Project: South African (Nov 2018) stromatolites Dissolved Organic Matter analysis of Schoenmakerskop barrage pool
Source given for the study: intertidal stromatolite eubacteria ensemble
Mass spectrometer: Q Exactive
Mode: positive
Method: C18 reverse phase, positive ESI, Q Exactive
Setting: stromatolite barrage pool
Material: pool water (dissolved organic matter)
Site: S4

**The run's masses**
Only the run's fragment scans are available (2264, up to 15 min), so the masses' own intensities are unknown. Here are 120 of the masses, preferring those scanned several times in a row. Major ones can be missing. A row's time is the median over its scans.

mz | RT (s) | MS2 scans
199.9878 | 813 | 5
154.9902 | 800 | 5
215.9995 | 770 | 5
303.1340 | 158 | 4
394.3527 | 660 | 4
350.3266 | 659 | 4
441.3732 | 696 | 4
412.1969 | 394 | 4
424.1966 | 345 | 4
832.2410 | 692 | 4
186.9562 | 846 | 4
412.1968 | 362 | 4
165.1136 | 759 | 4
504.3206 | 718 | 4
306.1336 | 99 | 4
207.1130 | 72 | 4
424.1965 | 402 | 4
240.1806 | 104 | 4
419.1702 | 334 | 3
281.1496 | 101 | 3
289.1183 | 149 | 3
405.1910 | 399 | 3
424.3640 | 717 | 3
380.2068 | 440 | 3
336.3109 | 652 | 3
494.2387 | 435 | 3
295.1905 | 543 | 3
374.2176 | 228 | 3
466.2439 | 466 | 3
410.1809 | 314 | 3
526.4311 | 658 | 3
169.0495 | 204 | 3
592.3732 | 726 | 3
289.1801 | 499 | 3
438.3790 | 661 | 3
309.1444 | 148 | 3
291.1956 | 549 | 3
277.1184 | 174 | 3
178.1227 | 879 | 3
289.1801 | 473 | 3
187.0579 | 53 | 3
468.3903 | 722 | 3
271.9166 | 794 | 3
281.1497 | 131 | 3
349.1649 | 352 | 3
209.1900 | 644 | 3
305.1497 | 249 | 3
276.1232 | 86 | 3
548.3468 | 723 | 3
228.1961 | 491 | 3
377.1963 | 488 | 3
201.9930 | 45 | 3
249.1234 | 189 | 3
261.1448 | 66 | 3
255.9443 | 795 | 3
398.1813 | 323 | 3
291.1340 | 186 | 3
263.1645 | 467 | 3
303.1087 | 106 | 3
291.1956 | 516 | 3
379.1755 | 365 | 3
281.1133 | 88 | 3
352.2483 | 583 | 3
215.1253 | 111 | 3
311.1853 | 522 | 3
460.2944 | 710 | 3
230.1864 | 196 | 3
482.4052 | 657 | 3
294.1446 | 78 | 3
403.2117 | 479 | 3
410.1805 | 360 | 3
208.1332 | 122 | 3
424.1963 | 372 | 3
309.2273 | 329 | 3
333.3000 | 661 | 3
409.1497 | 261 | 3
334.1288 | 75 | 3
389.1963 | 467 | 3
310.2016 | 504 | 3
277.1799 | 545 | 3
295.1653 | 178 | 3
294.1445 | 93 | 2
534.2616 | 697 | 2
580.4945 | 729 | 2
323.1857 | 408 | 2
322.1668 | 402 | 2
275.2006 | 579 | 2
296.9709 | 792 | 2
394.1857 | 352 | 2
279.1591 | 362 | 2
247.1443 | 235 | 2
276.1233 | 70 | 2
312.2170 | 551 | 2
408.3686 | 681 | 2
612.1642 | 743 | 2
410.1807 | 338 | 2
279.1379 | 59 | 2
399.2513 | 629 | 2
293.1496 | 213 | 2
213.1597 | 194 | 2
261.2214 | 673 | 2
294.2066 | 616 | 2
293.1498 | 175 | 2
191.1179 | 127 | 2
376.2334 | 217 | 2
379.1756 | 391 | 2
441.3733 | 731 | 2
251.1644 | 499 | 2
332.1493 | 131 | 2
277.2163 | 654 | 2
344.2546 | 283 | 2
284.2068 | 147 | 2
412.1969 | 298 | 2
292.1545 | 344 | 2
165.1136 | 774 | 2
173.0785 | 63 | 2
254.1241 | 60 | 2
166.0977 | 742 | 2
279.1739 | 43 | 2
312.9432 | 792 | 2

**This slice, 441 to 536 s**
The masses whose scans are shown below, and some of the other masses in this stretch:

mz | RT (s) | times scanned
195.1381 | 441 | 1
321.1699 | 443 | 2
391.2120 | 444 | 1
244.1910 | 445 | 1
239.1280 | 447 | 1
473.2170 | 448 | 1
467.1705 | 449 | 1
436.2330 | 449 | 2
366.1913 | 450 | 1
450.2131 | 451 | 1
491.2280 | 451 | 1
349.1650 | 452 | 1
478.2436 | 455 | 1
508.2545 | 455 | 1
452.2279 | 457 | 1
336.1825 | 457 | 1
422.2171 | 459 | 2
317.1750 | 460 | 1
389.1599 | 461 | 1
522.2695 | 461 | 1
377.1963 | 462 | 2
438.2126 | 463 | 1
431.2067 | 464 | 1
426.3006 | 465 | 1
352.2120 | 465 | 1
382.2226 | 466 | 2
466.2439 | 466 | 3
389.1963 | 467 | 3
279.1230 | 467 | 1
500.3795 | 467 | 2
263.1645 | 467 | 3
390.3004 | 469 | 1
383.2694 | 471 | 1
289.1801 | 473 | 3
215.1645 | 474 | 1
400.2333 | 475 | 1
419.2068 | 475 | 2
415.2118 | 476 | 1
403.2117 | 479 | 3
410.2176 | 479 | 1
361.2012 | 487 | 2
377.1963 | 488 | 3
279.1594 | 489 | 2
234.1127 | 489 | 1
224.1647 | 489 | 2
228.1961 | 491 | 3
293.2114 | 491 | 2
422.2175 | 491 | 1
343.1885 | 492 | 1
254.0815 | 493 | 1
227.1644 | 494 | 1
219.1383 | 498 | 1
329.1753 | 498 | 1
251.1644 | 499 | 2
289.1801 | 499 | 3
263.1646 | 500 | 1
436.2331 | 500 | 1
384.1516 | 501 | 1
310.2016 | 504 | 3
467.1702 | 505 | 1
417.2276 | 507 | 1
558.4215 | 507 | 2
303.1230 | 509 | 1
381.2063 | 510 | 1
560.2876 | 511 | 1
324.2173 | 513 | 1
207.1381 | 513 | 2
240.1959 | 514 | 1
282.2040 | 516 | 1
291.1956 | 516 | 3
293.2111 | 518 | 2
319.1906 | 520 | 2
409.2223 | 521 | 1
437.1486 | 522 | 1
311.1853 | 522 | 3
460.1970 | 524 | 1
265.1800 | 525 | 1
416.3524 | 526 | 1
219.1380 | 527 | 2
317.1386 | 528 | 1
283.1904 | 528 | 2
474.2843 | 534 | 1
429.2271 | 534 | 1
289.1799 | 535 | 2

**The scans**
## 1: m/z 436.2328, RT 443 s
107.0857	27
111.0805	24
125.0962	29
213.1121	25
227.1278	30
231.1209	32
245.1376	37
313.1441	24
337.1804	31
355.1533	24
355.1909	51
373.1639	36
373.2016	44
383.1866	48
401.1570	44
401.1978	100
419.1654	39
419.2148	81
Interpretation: Fragments: 383.1866 C23H27O5+, 355.1909 C22H27O4+. C23H34NO7+; most likely C23H30O7 as [M+NH4]+. No structure assigned.

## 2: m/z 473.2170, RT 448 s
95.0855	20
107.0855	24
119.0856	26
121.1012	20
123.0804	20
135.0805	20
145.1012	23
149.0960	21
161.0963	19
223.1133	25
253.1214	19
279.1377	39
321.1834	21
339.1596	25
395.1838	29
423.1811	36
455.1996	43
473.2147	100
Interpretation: Peaks explained: 423.1811 C25H27O6+, 395.1838 C24H27O5+, 279.1377 C19H19O2+, 119.0856 C9H11+. Ion formula C26H33O8+; adduct and structure open.

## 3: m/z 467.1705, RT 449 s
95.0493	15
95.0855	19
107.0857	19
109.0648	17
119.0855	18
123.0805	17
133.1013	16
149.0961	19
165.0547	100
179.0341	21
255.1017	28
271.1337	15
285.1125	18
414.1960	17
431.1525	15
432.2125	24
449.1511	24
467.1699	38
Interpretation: Ion formula C26H27O8+; adduct and structure open. A better scan would help confirm this.

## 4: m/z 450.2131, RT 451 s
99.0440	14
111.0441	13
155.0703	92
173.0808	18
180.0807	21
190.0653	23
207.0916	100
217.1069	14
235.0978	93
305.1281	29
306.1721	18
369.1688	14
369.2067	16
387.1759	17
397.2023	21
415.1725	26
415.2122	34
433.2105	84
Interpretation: Ion formula probably C23H32NO8+. A better scan would help confirm this.

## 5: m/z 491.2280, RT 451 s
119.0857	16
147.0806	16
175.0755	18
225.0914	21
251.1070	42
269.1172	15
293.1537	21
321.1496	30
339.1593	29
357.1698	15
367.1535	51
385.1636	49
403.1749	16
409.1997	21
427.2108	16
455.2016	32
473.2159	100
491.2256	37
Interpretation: Fragment formulas: 473.2159 C26H33O8+, 385.1636 C22H25O6+, 251.1070 C17H15O2+. Ion formula C26H35O9+; adduct and structure open.

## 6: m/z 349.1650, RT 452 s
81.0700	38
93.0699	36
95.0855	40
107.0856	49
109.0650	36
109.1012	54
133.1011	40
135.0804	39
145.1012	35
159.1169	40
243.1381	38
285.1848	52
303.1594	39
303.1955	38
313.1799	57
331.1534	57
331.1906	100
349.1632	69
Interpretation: Assigned ions: 331.1534 C19H23O5+, 109.1012 C8H13+. Ion formula C19H25O6+; adduct and structure open.

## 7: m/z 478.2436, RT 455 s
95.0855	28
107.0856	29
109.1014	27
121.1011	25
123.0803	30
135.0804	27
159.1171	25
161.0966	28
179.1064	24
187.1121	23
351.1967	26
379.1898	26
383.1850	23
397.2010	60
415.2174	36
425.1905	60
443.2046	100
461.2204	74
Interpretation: Peaks explained: 397.2010 C24H29O5+, 161.0966 C11H13O+, 123.0803 C8H11O+, 107.0856 C8H11+. C25H36NO8+; most likely C25H32O8 as [M+NH4]+. No structure assigned.

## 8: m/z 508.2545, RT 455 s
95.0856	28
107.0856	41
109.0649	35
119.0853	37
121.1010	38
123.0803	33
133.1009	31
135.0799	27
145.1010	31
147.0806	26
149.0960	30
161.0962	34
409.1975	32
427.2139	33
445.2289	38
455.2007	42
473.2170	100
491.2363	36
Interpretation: Ion formula C26H38NO9+; adduct and structure open.

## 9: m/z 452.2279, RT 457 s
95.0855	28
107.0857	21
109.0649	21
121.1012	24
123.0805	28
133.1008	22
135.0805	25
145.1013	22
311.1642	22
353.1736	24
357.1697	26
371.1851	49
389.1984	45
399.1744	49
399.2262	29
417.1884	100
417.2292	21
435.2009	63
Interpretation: Peaks explained: 435.2009 C23H31O8+, 371.1851 C22H27O5+, 95.0855 C7H11+. Ion formula C23H34NO8+; adduct and structure open.

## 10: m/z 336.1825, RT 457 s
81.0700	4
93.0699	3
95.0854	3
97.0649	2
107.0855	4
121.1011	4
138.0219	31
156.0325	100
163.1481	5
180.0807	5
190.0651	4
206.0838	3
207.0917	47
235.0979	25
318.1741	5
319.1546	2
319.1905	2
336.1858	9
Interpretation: [M+H]+ of C19H21N5O; best candidate, uncertain: N-[[4-[2-(2H-tetrazol-5-yl)phenyl]phenyl]methyl]pentanamide, CCCCC(=O)NCc1ccc(-c2ccccc2-c2nn[nH]n2)cc1. Likely class: Benzene and substituted derivatives. A better scan would help confirm this.
Possible structures for C19H21N5O [M+H]+ (probability): N-[[4-[2-(2H-tetrazol-5-yl)phenyl]phenyl]methyl]pentanamide, CCCCC(=O)NCc1ccc(-c2ccccc2-c2nn[nH]n2)cc1, p=69% | not listed, p=31%

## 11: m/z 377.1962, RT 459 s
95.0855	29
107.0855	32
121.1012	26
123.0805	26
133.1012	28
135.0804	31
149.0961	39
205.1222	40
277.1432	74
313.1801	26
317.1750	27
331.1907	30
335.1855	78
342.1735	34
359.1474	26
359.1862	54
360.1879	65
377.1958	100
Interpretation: Peaks explained: 359.1862 C21H27O5+, 335.1855 C19H27O5+, 277.1432 C16H21O4+, 205.1222 C13H17O2+, 149.0961 C10H13O+, 107.0855 C8H11+. C21H29O6+; most likely C21H28O6 as [M+H]+. No structure assigned.

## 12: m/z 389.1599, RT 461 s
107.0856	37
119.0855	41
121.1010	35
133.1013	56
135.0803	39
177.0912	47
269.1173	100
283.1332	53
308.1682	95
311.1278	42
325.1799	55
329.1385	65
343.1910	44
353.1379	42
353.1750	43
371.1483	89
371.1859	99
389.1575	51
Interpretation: Peaks explained: 371.1483 C21H23O6+, 329.1385 C19H21O5+, 269.1173 C17H17O3+, 133.1013 C10H13+. Ion formula C21H25O7+; adduct and structure open.

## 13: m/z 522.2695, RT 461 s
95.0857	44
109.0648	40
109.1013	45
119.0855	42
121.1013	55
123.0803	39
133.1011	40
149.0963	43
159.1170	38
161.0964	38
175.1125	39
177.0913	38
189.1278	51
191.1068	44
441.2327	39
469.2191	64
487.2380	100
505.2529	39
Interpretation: Fragments: 189.1278 C13H17O+, 109.1013 C8H13+, 95.0857 C7H11+. C27H40NO9+; most likely C27H36O9 as [M+NH4]+. No structure assigned.

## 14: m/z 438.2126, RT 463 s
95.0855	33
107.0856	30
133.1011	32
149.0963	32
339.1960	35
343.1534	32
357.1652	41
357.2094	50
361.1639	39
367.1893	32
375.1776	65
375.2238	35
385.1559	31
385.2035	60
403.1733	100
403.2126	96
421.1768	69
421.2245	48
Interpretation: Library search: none. No confident formula. Low-mass fragments fit 149.0963 C10H13O+, 133.1011 C10H13+, 107.0856 C8H11+, 95.0855 C7H11+.

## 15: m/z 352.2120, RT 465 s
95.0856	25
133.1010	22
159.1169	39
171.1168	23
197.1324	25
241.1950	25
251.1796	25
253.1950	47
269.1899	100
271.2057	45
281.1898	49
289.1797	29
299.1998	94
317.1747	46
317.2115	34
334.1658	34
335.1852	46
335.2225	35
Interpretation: Fragment formulas: 335.1852 C19H27O5+, 317.1747 C19H25O4+, 159.1169 C12H15+. C19H30NO5+; most likely C19H26O5 as [M+NH4]+. No structure assigned.

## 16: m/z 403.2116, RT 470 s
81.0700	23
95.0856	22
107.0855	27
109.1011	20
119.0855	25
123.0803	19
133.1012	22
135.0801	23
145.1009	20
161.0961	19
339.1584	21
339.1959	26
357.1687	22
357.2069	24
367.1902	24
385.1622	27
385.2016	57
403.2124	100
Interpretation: Fragments: 385.2016 C23H29O5+, 339.1959 C22H27O3+, 119.0855 C9H11+, 107.0855 C8H11+. Ion formula C23H31O6+; adduct and structure open.

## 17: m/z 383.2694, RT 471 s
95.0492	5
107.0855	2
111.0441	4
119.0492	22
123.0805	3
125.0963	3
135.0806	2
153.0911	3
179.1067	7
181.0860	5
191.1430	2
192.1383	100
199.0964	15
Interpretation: Assigned ions: 192.1383 C12H18NO+, 179.1067 C11H15O2+, 119.0492 C8H7O+. Ion formula C24H35N2O2+; adduct and structure open.

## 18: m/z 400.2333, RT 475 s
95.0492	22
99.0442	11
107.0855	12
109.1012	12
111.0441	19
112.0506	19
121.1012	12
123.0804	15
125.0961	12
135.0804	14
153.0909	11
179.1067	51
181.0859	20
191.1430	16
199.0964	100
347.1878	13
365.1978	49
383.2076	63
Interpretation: Fragment formulas: 383.2076 C20H31O7+, 199.0964 C10H15O4+, 181.0859 C10H13O3+, 179.1067 C11H15O2+, 111.0441 C6H7O2+, 95.0492 C6H7O+. Ion formula probably C20H34NO7+.

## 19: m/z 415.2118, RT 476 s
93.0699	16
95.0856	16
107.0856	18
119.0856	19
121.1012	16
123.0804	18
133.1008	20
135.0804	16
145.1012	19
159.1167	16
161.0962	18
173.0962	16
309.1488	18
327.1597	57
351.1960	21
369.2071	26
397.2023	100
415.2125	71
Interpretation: Peaks explained: 397.2023 C24H29O5+, 369.2071 C23H29O4+, 327.1597 C20H23O4+. Ion formula C24H31O6+; adduct and structure open.

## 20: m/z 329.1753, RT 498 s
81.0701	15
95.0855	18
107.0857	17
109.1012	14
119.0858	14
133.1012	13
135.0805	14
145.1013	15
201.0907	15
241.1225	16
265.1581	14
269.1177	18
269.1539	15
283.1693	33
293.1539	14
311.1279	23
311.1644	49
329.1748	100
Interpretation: Peaks explained: 311.1644 C20H23O3+, 283.1693 C19H23O2+, 269.1177 C17H17O3+, 241.1225 C16H17O2+, 107.0857 C8H11+, 95.0855 C7H11+. Ion formula C20H25O4+; adduct and structure open.

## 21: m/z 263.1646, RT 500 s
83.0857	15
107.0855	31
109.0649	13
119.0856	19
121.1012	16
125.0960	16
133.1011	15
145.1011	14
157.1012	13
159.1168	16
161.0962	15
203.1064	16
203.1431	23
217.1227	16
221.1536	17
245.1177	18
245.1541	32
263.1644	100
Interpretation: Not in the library, but it fragments like parthenolide (C=C1C(=O)OC2C1CCC(C)=CCCC1(C)OC21) offset by +14.0157 = +CH2. Formula C16H22O3, [M+H]+. The formula is firmer than the structure.

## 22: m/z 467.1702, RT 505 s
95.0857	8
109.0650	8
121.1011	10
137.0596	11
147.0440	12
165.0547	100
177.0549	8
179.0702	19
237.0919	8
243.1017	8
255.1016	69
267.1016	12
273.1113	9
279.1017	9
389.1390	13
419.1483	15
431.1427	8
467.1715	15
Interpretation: Peaks explained: 419.1483 C25H23O6+, 389.1390 C24H21O5+, 267.1016 C17H15O3+, 255.1016 C16H15O3+, 179.0702 C10H11O3+, 165.0547 C9H9O3+. Ion formula probably C26H27O8+.

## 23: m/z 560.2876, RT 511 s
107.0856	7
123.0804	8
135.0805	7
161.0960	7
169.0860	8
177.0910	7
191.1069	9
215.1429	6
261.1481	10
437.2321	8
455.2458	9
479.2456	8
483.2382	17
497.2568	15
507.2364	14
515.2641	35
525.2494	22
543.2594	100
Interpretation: Assigned ions: 543.2594 C30H39O9+, 525.2494 C30H37O8+, 515.2641 C29H39O8+, 483.2382 C28H35O7+. C30H42NO9+; most likely C30H38O9 as [M+NH4]+. No structure assigned.

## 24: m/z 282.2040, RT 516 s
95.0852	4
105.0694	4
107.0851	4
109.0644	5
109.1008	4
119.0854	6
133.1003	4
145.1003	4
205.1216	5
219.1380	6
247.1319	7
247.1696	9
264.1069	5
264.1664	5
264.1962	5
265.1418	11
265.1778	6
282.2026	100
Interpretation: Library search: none. No confident formula. Mass differences fit NH3 to 265.1778. Low-mass fragments fit 109.1008 C8H13+, 109.0644 C7H9O+, 107.0851 C8H11+, 105.0694 C8H9+, 95.0852 C7H11+.

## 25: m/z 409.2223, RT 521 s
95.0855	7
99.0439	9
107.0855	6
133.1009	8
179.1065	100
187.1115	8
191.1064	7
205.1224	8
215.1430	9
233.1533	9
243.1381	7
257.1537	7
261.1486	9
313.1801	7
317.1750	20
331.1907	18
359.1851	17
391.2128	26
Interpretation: Assigned product ions: 391.2128 C22H31O6+, 359.1851 C21H27O5+, 331.1907 C20H27O4+, 317.1750 C19H25O4+, 179.1065 C11H15O2+, 99.0439 C5H7O2+. Ion formula C22H33O7+; adduct and structure open.

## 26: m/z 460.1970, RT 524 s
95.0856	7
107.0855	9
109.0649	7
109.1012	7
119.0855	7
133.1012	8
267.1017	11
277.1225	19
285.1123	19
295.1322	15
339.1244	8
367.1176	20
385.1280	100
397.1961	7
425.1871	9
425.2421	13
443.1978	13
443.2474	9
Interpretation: Assigned product ions: 385.1280 C21H21O7+, 367.1176 C21H19O6+, 285.1123 C17H17O4+, 277.1225 C19H17O2+. C24H30NO8+; most likely C24H26O8 as [M+NH4]+. No structure assigned.
Possible structures for C24H26O8 [M+NH4]+ (probability): berkeleyacetal C, CC1OC2OC(=O)C3(C)CC4C5(CO5)C5=CC(=O)OC(C)(C)C5=CC(=O)C4(C)C(C1=O)C23, p=10% | not listed, p=90%

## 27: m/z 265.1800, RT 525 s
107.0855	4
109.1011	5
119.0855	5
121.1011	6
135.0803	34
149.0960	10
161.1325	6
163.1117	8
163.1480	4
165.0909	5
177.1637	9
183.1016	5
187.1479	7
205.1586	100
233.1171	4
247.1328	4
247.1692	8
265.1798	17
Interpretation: Assigned product ions: 205.1586 C14H21O+, 183.1016 C10H15O3+, 163.1117 C11H15O+, 161.1325 C12H17+, 149.0960 C10H13O+, 135.0803 C9H11O+. Level 3: related to the [M+H-2H2O]+ ion of Canangalia H, COC(=O)C=C(C)CCC1C(C)(O)CCC(O)C1(C)C, with +O (+15.9949 Da). Ion formula C16H25O3+. Treat the relationship as a lead only.

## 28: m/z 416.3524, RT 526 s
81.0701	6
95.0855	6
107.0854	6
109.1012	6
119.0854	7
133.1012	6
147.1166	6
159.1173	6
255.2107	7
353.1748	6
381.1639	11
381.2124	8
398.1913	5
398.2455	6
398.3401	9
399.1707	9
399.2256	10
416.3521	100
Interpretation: Assigned product ions: 255.2107 C19H27+, 119.0854 C9H11+, 109.1012 C8H13+, 107.0854 C8H11+, 95.0855 C7H11+, 81.0701 C6H9+. Ion formula C27H46NO2+; adduct and structure open.

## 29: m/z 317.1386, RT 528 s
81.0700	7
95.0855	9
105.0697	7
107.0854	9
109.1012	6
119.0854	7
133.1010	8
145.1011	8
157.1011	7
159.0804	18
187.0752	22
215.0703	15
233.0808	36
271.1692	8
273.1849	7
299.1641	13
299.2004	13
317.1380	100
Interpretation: Peaks explained: 233.0808 C13H13O4+, 215.0703 C13H11O3+, 187.0752 C12H11O2+, 159.0804 C11H11O+. Ion formula C18H21O5+; adduct and structure open.

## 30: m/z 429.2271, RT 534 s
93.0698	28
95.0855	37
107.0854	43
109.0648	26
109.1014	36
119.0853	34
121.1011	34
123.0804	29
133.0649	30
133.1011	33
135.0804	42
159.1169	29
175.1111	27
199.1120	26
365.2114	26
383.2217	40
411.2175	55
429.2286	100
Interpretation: Fragment formulas: 411.2175 C25H31O5+, 107.0854 C8H11+. Ion formula C25H33O6+; adduct and structure open.

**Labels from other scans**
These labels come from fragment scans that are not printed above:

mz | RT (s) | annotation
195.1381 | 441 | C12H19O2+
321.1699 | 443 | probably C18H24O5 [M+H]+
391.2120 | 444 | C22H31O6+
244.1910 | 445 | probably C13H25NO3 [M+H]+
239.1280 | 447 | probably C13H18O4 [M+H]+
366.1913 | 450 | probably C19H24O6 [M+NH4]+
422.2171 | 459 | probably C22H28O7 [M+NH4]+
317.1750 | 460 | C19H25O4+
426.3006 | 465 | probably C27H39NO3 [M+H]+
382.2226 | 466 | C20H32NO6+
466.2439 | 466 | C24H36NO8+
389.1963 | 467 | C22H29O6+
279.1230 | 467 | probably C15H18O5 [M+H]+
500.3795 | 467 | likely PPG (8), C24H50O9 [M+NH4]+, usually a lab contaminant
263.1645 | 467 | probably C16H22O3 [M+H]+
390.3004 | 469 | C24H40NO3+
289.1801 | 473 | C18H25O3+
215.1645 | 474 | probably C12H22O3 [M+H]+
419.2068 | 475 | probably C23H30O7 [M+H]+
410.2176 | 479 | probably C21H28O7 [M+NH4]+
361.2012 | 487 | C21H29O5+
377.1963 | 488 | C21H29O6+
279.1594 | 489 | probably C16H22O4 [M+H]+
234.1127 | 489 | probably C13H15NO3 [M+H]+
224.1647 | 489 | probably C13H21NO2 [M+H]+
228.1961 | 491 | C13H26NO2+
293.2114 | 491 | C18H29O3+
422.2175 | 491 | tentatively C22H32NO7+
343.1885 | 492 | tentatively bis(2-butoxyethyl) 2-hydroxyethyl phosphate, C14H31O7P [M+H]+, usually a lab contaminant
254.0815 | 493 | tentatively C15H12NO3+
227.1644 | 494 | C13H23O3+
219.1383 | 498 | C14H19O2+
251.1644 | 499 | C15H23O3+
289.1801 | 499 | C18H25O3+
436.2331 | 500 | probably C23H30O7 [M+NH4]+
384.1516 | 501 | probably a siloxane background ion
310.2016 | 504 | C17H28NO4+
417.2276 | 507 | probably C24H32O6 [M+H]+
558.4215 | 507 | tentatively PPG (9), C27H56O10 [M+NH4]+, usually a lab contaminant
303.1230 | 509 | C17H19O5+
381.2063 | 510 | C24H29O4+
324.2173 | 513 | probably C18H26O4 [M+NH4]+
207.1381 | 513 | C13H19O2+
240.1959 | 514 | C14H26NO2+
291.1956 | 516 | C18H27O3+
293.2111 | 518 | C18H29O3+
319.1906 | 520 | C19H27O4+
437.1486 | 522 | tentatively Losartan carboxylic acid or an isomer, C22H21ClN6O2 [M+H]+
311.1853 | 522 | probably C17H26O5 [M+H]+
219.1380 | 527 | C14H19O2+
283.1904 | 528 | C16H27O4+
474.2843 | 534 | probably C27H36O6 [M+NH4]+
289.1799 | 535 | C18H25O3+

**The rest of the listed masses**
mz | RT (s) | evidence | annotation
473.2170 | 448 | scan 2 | C26H33O8+
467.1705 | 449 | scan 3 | probably C26H27O8+
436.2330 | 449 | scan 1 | probably C23H30O7 [M+NH4]+
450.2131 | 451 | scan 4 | tentatively C23H32NO8+
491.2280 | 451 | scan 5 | C26H35O9+
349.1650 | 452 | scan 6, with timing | probably [M+H]+ of the molecule that gives 366.1913 (C19H24O6)
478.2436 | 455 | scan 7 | probably C25H32O8 [M+NH4]+
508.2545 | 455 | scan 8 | C26H38NO9+
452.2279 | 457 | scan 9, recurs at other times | C23H34NO8+ (perhaps background, or a peak's tail)
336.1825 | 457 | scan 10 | tentatively N-[[4-[2-(2H-tetrazol-5-yl)phenyl]phenyl]methyl]pentanamide, C19H21N5O [M+H]+
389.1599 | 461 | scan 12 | C21H25O7+
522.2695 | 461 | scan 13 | probably C27H36O9 [M+NH4]+
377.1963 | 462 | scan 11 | probably C21H28O6 [M+H]+
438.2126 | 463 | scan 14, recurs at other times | no label (perhaps background, or a peak's tail)
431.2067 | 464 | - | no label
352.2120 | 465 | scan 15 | probably C19H26O5 [M+NH4]+
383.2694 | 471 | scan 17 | C24H35N2O2+
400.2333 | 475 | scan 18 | tentatively C20H34NO7+
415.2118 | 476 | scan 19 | C24H31O6+
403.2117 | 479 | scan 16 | C23H31O6+
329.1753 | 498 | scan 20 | C20H25O4+
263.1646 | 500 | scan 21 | probably C16H22O3 [M+H]+
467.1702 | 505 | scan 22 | tentatively C26H27O8+
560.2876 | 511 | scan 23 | probably C30H38O9 [M+NH4]+
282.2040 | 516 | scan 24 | no label
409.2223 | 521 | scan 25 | C22H33O7+
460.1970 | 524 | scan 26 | probably C24H26O8 [M+NH4]+
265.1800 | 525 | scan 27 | C16H25O3+
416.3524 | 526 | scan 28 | C27H46NO2+
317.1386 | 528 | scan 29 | C18H21O5+
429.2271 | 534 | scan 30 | C25H33O6+

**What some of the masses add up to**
- At 450 s, 2 masses probably come from one molecule, C19H24O6: 366.1913 [M+NH4]+ and 349.1650 [M+H]+.